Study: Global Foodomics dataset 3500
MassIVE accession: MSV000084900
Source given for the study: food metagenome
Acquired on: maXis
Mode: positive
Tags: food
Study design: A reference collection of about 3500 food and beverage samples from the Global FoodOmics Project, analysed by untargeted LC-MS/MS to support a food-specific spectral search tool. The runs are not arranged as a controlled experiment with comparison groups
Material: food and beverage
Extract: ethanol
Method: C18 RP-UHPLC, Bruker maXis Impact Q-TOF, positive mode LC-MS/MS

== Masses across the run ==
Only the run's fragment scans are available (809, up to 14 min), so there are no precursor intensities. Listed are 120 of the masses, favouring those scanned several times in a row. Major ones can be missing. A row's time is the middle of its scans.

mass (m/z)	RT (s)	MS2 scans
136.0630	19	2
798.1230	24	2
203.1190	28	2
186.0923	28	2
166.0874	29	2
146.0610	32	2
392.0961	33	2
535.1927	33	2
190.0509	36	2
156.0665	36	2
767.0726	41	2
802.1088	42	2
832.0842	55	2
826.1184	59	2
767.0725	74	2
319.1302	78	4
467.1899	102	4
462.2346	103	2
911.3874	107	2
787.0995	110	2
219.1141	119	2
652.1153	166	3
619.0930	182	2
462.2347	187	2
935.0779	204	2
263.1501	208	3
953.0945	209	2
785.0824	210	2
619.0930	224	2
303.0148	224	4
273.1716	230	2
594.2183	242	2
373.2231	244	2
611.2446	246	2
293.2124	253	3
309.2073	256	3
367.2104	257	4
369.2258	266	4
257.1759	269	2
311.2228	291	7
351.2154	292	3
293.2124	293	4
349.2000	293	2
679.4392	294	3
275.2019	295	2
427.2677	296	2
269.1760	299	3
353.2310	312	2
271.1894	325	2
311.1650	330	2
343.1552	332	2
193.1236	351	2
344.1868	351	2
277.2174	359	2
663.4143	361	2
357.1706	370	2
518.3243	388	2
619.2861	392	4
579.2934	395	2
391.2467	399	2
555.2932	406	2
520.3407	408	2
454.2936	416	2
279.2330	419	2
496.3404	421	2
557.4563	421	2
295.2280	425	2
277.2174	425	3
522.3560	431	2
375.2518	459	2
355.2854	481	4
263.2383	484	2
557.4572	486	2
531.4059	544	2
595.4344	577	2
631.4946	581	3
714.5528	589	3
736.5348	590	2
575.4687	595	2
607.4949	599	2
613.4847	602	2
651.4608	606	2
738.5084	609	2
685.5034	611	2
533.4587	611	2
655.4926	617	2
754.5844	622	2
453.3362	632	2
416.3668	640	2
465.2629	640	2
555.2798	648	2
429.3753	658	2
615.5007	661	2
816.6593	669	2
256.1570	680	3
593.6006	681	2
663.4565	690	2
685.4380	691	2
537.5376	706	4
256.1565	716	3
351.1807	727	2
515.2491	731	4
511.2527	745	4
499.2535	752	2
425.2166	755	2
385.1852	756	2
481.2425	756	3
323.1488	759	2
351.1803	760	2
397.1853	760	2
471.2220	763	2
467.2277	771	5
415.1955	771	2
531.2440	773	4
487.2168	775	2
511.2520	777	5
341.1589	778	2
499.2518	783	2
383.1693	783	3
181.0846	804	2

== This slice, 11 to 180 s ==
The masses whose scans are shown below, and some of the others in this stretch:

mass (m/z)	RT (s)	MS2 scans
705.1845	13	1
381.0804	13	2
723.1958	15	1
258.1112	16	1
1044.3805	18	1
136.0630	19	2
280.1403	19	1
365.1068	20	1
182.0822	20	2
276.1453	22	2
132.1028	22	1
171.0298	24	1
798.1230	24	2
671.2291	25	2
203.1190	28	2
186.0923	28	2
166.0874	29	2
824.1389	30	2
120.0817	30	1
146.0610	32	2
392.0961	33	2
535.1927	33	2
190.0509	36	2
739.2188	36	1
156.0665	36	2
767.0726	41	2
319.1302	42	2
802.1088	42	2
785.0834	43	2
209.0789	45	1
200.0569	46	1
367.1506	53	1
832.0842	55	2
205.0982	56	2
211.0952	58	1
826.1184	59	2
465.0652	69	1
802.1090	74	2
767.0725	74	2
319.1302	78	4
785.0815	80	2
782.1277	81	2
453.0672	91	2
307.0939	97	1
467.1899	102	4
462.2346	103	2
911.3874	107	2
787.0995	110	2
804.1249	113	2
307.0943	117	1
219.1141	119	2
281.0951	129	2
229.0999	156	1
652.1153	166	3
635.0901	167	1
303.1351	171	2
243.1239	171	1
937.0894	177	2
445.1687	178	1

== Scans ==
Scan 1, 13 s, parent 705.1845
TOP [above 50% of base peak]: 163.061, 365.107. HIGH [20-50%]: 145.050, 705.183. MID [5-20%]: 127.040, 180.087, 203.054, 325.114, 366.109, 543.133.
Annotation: Tentative composition C27H38NaO20+. This scan alone may not settle the call.
Peaks:
127.040 C6H7O3+
145.050 C6H9O4+
163.061 C6H11O5+
203.054 C6H12NaO6+
705.183 C27H38NaO20+ precursor

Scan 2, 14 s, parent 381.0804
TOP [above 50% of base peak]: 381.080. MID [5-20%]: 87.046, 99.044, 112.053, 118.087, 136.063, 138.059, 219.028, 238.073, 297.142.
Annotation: Tentative composition C15H18NaO10+. This scan alone may not settle the call.

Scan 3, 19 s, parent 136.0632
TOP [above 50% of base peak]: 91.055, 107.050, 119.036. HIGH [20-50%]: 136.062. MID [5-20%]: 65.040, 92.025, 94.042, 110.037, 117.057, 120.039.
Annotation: Ion formula C5H6N5+; adduct and structure open. This scan alone may not settle the call. Much of the strong signal is not assigned to this ion.

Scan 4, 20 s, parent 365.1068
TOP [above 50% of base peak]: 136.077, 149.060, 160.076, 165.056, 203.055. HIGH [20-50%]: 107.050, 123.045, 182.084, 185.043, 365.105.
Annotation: Ion formula C12H22NaO11+; adduct and structure open. This scan alone may not settle the call.
Peaks:
107.050 C7H7O+
123.045 C7H7O2+
149.060 C9H9O2+
165.056 C9H9O3+
185.043 C6H10NaO5+
203.055 C6H12NaO6+
365.105 C12H22NaO11+ precursor

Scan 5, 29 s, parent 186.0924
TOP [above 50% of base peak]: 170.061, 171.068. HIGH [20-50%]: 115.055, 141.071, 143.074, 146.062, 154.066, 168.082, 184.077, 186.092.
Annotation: Precursor loses H2O to 168.082, CH4O to 154.066, CH3NO to 141.071. Low-mass fragments fit 141.071 C11H9+, 115.055 C9H7+.

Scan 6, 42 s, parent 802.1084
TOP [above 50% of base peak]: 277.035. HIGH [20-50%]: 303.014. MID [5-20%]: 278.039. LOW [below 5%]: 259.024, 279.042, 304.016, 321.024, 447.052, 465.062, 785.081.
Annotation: [M+NH4]+ of C34H24O22; a weak lead is Pedunculagin, O=C1OCC2OC(O)C3OC(=O)c4cc(O)c(O)c(O)c4-c4c(cc(O)c(O)c4O)C(=O)OC3C2OC(=O)c2cc(O)c(O)c(O)c2-c2c1cc(O)c(O)c2O or something close to it. Likely class: Tannins.
Peaks:
277.035 C13H9O7+
Possible structures for C34H24O22 [M+NH4]+ (probability):
Pedunculagin, O=C1OCC2OC(O)C3OC(=O)c4cc(O)c(O)c(O)c4-c4c(cc(O)c(O)c4O)C(=O)OC3C2OC(=O)c2cc(O)c(O)c(O)c2-c2c1cc(O)c(O)c2O: 0.39
O=C1OCC2OC(O)C3OC(=O)c4cc(O)c(O)c(O)c4-c4c(cc(O)c(O)c4O)C(=O)OC2C3OC(=O)c2cc(O)c(O)c(O)c2-c2c1cc(O)c(O)c2O: 0.05
O=C1OCC2OC3OC(=O)c4cc(O)c(O)c(O)c4-c4c(cc(O)c(O)c4O)C(=O)OC(C3O)C2OC(=O)c2cc(O)c(O)c(O)c2-c2c1cc(O)c(O)c2O: 0.05
other: 0.51

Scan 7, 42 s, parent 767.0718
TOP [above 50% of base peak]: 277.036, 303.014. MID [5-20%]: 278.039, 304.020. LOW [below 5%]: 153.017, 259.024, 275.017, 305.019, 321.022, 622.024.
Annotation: Tentative composition C34H23O21+. Likely class: Tannins.
Peaks:
277.036 C13H9O7+
Possible structures for C34H24O22 [M+H-H2O]+ (probability):
Pedunculagin, O=C1OCC2OC(O)C3OC(=O)c4cc(O)c(O)c(O)c4-c4c(cc(O)c(O)c4O)C(=O)OC3C2OC(=O)c2cc(O)c(O)c(O)c2-c2c1cc(O)c(O)c2O: 0.25
other: 0.75

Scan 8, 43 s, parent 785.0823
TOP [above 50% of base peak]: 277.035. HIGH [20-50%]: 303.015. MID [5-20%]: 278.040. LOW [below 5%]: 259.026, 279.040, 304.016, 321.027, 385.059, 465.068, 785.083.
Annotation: Appears at about the same time as scan 6, and together they fit one molecule, C34H24O22, as [M+NH4]+ there and [M+H]+ here. So this ion is probably C34H25O22+.
Peaks:
277.035 C13H9O7+
785.083 C34H25O22+ precursor

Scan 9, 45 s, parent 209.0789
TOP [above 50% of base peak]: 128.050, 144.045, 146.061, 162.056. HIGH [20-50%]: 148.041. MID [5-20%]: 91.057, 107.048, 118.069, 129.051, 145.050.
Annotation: Low-mass fragments fit 128.050 C9H6N+.

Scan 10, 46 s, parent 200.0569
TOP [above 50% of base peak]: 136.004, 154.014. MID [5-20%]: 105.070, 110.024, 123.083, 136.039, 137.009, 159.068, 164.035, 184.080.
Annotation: Tentative composition C8H10NO5+.
Peaks:
110.024 C5H4NO2+ (loss of C3H6O3)
154.014 C6H4NO4+ (loss of C2H6O)
164.035 C8H6NO3+ (loss of 2 H2O)

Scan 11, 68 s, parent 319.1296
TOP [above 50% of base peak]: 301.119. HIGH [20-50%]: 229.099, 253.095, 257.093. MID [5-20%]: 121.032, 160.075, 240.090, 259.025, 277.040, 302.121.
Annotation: C16H19N2O5+; most likely C16H18N2O5 as [M+H]+. No structure assigned.
Peaks:
229.099 C13H13N2O2+ (loss of C3H6O3)
240.090 C11H14NO5+ (loss of C5H5N)
253.095 C12H15NO5+•
257.093 C14H13N2O3+ (loss of C2H6O2)
301.119 C16H17N2O4+ (loss of H2O)

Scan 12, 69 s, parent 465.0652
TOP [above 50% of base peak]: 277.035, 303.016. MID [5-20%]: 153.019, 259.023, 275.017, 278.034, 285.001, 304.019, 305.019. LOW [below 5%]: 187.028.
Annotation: Tentative composition C20H17O13+.
Peaks:
153.019 C7H5O4+
277.035 C13H9O7+

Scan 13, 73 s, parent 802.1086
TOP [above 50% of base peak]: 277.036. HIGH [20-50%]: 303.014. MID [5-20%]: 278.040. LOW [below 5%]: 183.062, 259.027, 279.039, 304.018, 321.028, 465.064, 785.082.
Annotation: [M+NH4]+ of C34H24O22; a weak lead is Pedunculagin, O=C1OCC2OC(O)C3OC(=O)c4cc(O)c(O)c(O)c4-c4c(cc(O)c(O)c4O)C(=O)OC3C2OC(=O)c2cc(O)c(O)c(O)c2-c2c1cc(O)c(O)c2O or something close to it. Likely class: Tannins.
Peaks:
277.036 C13H9O7+
Possible structures for C34H24O22 [M+NH4]+ (probability):
Pedunculagin, O=C1OCC2OC(O)C3OC(=O)c4cc(O)c(O)c(O)c4-c4c(cc(O)c(O)c4O)C(=O)OC3C2OC(=O)c2cc(O)c(O)c(O)c2-c2c1cc(O)c(O)c2O: 0.33
O=C1OCC2OC(O)C3OC(=O)c4cc(O)c(O)c(O)c4-c4c(cc(O)c(O)c4O)C(=O)OC2C3OC(=O)c2cc(O)c(O)c(O)c2-c2c1cc(O)c(O)c2O: 0.05
O=C1OCC2OC3OC(=O)c4cc(O)c(O)c(O)c4-c4c(cc(O)c(O)c4O)C(=O)OC(C3O)C2OC(=O)c2cc(O)c(O)c(O)c2-c2c1cc(O)c(O)c2O: 0.05
other: 0.57

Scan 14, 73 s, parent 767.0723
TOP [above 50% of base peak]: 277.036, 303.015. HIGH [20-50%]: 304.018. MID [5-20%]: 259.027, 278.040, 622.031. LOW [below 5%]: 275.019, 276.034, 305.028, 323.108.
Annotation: Comes out with scan 13, and the two masses fit one molecule, C34H24O22, as [M+NH4]+ there and [M+H-H2O]+ here. The ion is then C34H23O21+.
Peaks:
259.027 C13H7O6+
277.036 C13H9O7+
Possible structures for C34H24O22 [M+H-H2O]+ (probability):
Pedunculagin, O=C1OCC2OC(O)C3OC(=O)c4cc(O)c(O)c(O)c4-c4c(cc(O)c(O)c4O)C(=O)OC3C2OC(=O)c2cc(O)c(O)c(O)c2-c2c1cc(O)c(O)c2O: 0.25
other: 0.75

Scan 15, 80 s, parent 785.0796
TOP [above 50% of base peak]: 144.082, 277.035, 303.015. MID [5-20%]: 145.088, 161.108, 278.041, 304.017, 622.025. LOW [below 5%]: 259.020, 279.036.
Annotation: C34H25O22+; most likely C34H24O22 as [M+H]+. No structure assigned. Likely class: Tannins.
Peaks:
277.035 C13H9O7+

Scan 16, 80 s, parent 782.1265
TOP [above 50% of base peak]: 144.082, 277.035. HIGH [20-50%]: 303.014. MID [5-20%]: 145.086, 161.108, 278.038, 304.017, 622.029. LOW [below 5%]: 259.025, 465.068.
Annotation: Low-mass fragments fit 161.108 C10H13N2+, 144.082 C10H10N+.

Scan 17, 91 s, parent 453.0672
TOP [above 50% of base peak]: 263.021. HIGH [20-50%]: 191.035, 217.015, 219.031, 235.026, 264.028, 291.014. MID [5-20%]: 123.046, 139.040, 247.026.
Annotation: Precursor loses C6H10O5 to 291.014. Low-mass fragments fit 123.046 C7H7O2+. Candidate ion formulas, none certain: C13H18N4O12P+ 0.27.

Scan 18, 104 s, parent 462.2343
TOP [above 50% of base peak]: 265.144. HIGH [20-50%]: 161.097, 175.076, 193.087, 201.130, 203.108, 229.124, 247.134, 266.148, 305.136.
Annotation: C21H36NO10+; most likely C21H32O10 as [M+NH4]+. No structure assigned.
Peaks:
161.097 C11H13O+
175.076 C11H11O2+
193.087 C11H13O3+
201.130 C14H17O+
203.108 C13H15O2+
229.124 C15H17O2+
247.134 C15H19O3+
Possible structures for C21H32O10 [M+NH4]+ (probability):
dihydrophaseic acid 4-O-glucoside, CC(C=CC1(O)C2(C)COC1(C)CC(OC1OC(CO)C(O)C(O)C1O)C2)=CC(=O)O: 0.19
other: 0.81

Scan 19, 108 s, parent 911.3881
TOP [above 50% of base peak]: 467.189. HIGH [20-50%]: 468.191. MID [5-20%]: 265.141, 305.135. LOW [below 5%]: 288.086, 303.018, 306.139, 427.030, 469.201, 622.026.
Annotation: Elutes with scan 18, and together they fit one molecule, C21H32O10, as [M+NH4]+ there and [2M+Na]+ here. The ion is then C42H64NaO20+.
Peaks:
305.135 C24H17+

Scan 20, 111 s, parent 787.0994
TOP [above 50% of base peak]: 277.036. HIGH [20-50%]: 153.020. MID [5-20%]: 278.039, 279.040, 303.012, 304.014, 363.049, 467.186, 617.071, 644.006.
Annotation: C34H27O22+; most likely C34H26O22 as [M+H]+. No structure assigned. Likely class: Tannins.
Peaks:
153.020 C7H5O4+
277.036 C13H9O7+
Possible structures for C34H26O22 [M+H]+ (probability):
Tellimagrandin I, O=C(OC1C(O)OC2COC(=O)c3cc(O)c(O)c(O)c3-c3c(cc(O)c(O)c3O)C(=O)OC2C1OC(=O)c1cc(O)c(O)c(O)c1)c1cc(O)c(O)c(O)c1: 0.11
O=C(OCC1OC(OC(=O)c2cc(O)c(O)c(O)c2)C(O)C2OC(=O)c3cc(O)c(O)c(O)c3-c3c(cc(O)c(O)c3O)C(=O)OC12)c1cc(O)c(O)c(O)c1: 0.04
other: 0.85

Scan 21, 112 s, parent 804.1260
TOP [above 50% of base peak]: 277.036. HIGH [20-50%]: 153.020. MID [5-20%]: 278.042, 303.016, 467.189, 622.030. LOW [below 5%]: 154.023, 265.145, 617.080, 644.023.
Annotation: Comes out with scan 20, and the two masses fit one molecule, C34H26O22, as [M+H]+ there and [M+NH4]+ here. [M+NH4]+ of C34H26O22; a weak lead is O=C(OC1OC2COC(=O)c3cc(O)c(O)c(O)c3-c3c(cc(O)c(O)c3O)C(=O)OC(C2O)C1OC(=O)c1cc(O)c(O)c(O)c1)c1cc(O)c(O)c(O)c1 or something close to it. Likely class: Tannins.
Peaks:
153.020 C7H5O4+
277.036 C13H9O7+
617.080 C27H21O17+

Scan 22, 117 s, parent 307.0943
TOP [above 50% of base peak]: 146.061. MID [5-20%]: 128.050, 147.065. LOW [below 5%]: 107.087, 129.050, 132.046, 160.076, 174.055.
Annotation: Likely 2-oxindole-3-acetyl-aspartic acid, O=C(O)CC(NC(=O)CC1C(=O)Nc2ccccc21)C(=O)O (C14H14N2O6, [M+H]+). Likely class: Carboxylic acids and derivatives.
Peaks:
128.050 C9H6N+
146.061 C9H8NO+
Possible structures for C14H14N2O6 [M+H]+ (probability):
2-oxindole-3-acetyl-aspartic acid, O=C(O)CC(NC(=O)CC1C(=O)Nc2ccccc21)C(=O)O: 0.74
other: 0.26

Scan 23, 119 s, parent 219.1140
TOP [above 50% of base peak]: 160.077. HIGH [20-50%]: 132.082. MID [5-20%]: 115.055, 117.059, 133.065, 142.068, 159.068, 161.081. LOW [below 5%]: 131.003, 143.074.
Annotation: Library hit: N-Acetylserotonin; C12H14N2O2; [M+H]+; CC(=O)NCCc1c[nH]c2ccc(O)cc12.
Peaks:
115.055 C9H7+
132.082 C9H10N+ (loss of C3H5NO2)
133.065 C9H9O+ (loss of C3H6N2O)
160.077 C10H10NO+ (loss of C2H5NO)

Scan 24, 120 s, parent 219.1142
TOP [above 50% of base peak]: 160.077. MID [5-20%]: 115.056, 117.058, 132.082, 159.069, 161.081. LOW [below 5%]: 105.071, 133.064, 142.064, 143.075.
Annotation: [M+H]+, C12H14N2O2, CC(=O)NCCc1c[nH]c2ccc(O)cc12, N-Acetylserotonin [level 2].
Peaks:
105.071 C8H9+
115.056 C9H7+
132.082 C9H10N+ (loss of C3H5NO2)
160.077 C10H10NO+ (loss of C2H5NO)

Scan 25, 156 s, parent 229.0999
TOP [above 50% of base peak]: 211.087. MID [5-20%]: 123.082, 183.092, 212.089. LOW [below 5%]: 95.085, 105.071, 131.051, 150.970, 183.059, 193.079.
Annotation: [M+H]+ of C13H12N2O2; best candidate, uncertain: 1-(9H-pyrido[3,4-b]indol-1-yl)ethane-1,2-diol, OCC(O)c1nccc2c1[nH]c1ccccc12. Likely class: Harmala alkaloids.
Peaks:
211.087 C13H11N2O+ (loss of H2O)
Possible structures for C13H12N2O2 [M+H]+ (probability):
1-(9H-pyrido[3,4-b]indol-1-yl)ethane-1,2-diol, OCC(O)c1nccc2c1[nH]c1ccccc12: 0.60
[1-(hydroxymethyl)-9H-pyrido[3,4-b]indol-3-yl]methanol, OCc1cc2c([nH]c3ccccc32)c(CO)n1: 0.03
other: 0.37

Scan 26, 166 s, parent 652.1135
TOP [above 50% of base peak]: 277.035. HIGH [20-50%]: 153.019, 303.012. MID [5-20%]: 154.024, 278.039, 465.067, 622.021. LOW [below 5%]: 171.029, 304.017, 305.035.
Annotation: [M+NH4]+ of C27H22O18. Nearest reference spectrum Corilagin, O=C(OC1OC2COC(=O)c3cc(O)c(O)c(O)c3-c3c(cc(O)c(O)c3O)C(=O)OC(C2O)C1O)c1cc(O)c(O)c(O)c1; the fit is partial, so an isomer is as likely. Compound class: Phenylpropanoids and polyketides > Tannins.
Peaks:
153.019 C7H5O4+
277.035 C13H9O7+

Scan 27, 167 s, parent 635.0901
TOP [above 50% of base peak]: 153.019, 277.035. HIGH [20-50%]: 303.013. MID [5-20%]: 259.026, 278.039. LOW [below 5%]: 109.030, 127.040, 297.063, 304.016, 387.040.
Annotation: Appears at about the same time as scan 26, and together they fit one molecule, C27H22O18, as [M+NH4]+ there and [M+H]+ here. The ion is then C27H23O18+.
Peaks:
127.040 C6H7O3+
153.019 C7H5O4+
259.026 C13H7O6+
277.035 C13H9O7+

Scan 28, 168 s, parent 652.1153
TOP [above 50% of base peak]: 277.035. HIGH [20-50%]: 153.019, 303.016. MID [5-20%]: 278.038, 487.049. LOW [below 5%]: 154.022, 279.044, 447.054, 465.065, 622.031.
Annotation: [M+NH4]+ of C27H22O18. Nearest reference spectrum Corilagin, O=C(OC1OC2COC(=O)c3cc(O)c(O)c(O)c3-c3c(cc(O)c(O)c3O)C(=O)OC(C2O)C1O)c1cc(O)c(O)c(O)c1; the fit is partial, so an isomer is as likely.
Peaks:
153.019 C7H5O4+
277.035 C13H9O7+

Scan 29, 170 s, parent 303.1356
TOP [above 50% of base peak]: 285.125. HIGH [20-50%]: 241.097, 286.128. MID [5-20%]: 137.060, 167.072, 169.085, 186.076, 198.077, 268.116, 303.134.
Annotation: C16H19N2O4+; most likely C16H18N2O4 as [M+H]+. No structure assigned.
Peaks:
137.060 C8H9O2+
167.072 C9H11O3+
198.077 C9H12NO4+
285.125 C16H17N2O3+ (loss of H2O)
303.134 C16H19N2O4+ precursor

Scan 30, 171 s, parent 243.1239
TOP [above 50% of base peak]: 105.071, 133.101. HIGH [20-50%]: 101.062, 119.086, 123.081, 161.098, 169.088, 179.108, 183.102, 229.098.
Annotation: C12H19O5+; most likely C12H18O5 as [M+H]+. No structure assigned.
Peaks:
101.062 C5H9O2+
105.071 C8H9+
119.086 C9H11+
161.098 C11H13O+
169.088 C9H13O3+ (loss of C3H6O2)
179.108 C11H15O2+ (loss of CH2O2 + H2O)
183.102 C10H15O3+ (loss of C2H4O2)

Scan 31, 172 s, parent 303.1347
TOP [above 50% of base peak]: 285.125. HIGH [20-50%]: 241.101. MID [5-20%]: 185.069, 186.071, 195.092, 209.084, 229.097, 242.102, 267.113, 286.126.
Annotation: C16H19N2O4+; most likely C16H18N2O4 as [M+H]+. No structure assigned. This scan alone may not settle the call.
Peaks:
195.092 C13H11N2+
285.125 C16H17N2O3+ (loss of H2O)

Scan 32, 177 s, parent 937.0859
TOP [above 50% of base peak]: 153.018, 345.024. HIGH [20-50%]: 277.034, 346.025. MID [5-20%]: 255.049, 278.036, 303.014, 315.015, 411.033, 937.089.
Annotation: Tentative composition C41H27O26+. What was isolated is the M+2 isotope of that ion.

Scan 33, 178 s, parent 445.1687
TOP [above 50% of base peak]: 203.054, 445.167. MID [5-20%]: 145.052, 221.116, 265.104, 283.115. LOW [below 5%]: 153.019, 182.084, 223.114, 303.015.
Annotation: Precursor loses C6H10O5 to 283.115, C6H12O6 to 265.104.

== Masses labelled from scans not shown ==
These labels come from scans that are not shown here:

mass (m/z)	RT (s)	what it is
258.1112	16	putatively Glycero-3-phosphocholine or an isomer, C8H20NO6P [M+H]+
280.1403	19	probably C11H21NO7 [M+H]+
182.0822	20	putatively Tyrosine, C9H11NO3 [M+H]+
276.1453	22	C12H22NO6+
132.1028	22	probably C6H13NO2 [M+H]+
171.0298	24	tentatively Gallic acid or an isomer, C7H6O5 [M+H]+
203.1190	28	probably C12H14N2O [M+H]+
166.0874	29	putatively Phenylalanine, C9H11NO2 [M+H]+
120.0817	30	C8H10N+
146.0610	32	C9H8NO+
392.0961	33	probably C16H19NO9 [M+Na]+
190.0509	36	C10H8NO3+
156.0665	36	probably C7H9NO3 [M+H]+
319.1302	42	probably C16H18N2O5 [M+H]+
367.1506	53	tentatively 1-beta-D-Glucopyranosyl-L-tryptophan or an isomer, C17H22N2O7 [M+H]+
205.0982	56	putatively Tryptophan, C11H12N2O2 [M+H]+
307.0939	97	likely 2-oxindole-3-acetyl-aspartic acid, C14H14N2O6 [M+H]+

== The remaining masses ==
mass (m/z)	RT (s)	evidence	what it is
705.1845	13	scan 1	tentatively C27H38NaO20+
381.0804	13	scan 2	tentatively C15H18NaO10+
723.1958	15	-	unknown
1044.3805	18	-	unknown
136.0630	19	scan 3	probably C5H6N5+ (the spectrum may be mixed)
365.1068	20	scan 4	probably C12H22NaO11+
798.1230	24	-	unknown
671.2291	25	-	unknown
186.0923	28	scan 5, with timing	probably [M+H-NH3]+ of the molecule that gives 203.1190 (C12H14N2O)
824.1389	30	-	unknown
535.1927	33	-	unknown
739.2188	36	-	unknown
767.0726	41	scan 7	tentatively C34H23O21+
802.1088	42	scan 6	tentatively Pedunculagin or an isomer, C34H24O22 [M+NH4]+
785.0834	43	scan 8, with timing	probably [M+H]+ of the molecule that gives 802.1088 (tentatively Pedunculagin or an isomer)
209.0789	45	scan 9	unknown
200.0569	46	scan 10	tentatively C8H10NO5+
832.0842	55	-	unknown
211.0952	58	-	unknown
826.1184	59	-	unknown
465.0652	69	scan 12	tentatively C20H17O13+
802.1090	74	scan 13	tentatively Pedunculagin or an isomer, C34H24O22 [M+NH4]+
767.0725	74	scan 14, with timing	probably [M+H-H2O]+ of the molecule that gives 802.1090 (tentatively Pedunculagin or an isomer)
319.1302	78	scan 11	probably C16H18N2O5 [M+H]+
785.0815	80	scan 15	probably C34H24O22 [M+H]+
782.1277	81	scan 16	unknown
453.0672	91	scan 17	unknown
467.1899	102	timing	probably [M+Na]+ of the molecule that gives 462.2346 (C21H32O10)
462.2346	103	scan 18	probably C21H32O10 [M+NH4]+
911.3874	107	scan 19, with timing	probably [2M+Na]+ of the molecule that gives 462.2346 (C21H32O10)
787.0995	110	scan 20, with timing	probably [M+H]+ of the molecule that gives 804.1249 (C34H26O22)
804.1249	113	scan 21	tentatively O=C(OC1OC2COC(=O)c3cc(O)c(O)c(O)c3-c3c(cc(O)c(O)c3O)C(=O)OC(C2O)C1OC(=O)c1cc(O)c(O)c(O)c1)c1cc(O)c(O)c(O)c1 or an isomer, C34H26O22 [M+NH4]+
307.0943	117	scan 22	likely 2-oxindole-3-acetyl-aspartic acid, C14H14N2O6 [M+H]+
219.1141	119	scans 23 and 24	putatively N-Acetylserotonin, C12H14N2O2 [M+H]+
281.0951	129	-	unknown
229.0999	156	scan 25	tentatively 1-(9H-pyrido[3,4-b]indol-1-yl)ethane-1,2-diol, C13H12N2O2 [M+H]+
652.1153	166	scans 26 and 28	tentatively Corilagin or an isomer, C27H22O18 [M+NH4]+
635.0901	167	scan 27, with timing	probably [M+H]+ of the molecule that gives 652.1153 (tentatively Corilagin or an isomer)
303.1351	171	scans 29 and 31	probably C16H18N2O4 [M+H]+
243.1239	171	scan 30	probably C12H18O5 [M+H]+
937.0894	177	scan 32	perhaps an isotope peak of C41H27O26+
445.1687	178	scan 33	unknown

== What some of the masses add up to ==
- At 28 s, 2 masses probably come from one molecule, C12H14N2O: 203.1190 [M+H]+ and 186.0923 [M+H-NH3]+.
- At 42 s, 2 masses probably come from one molecule, tentatively Pedunculagin or an isomer (C34H24O22): 802.1088 [M+NH4]+ and 785.0834 [M+H]+.
- At 74 s, 2 masses probably come from one molecule, tentatively Pedunculagin or an isomer (C34H24O22): 802.1090 [M+NH4]+ and 767.0725 [M+H-H2O]+.
- At 103 s, 3 masses probably come from one molecule, C21H32O10: 462.2346 [M+NH4]+, 467.1899 [M+Na]+ and 911.3874 [2M+Na]+.
- At 113 s, 2 masses probably come from one molecule, tentatively O=C(OC1OC2COC(=O)c3cc(O)c(O)c(O)c3-c3c(cc(O)c(O)c3O)C(=O)OC(C2O)C1OC(=O)c1cc(O)c(O)c(O)c1)c1cc(O)c(O)c(O)c1 or an isomer (C34H26O22): 804.1249 [M+NH4]+ and 787.0995 [M+H]+.
- At 166 s, 2 masses probably come from one molecule, tentatively Corilagin or an isomer (C27H22O18): 652.1153 [M+NH4]+ and 635.0901 [M+H]+.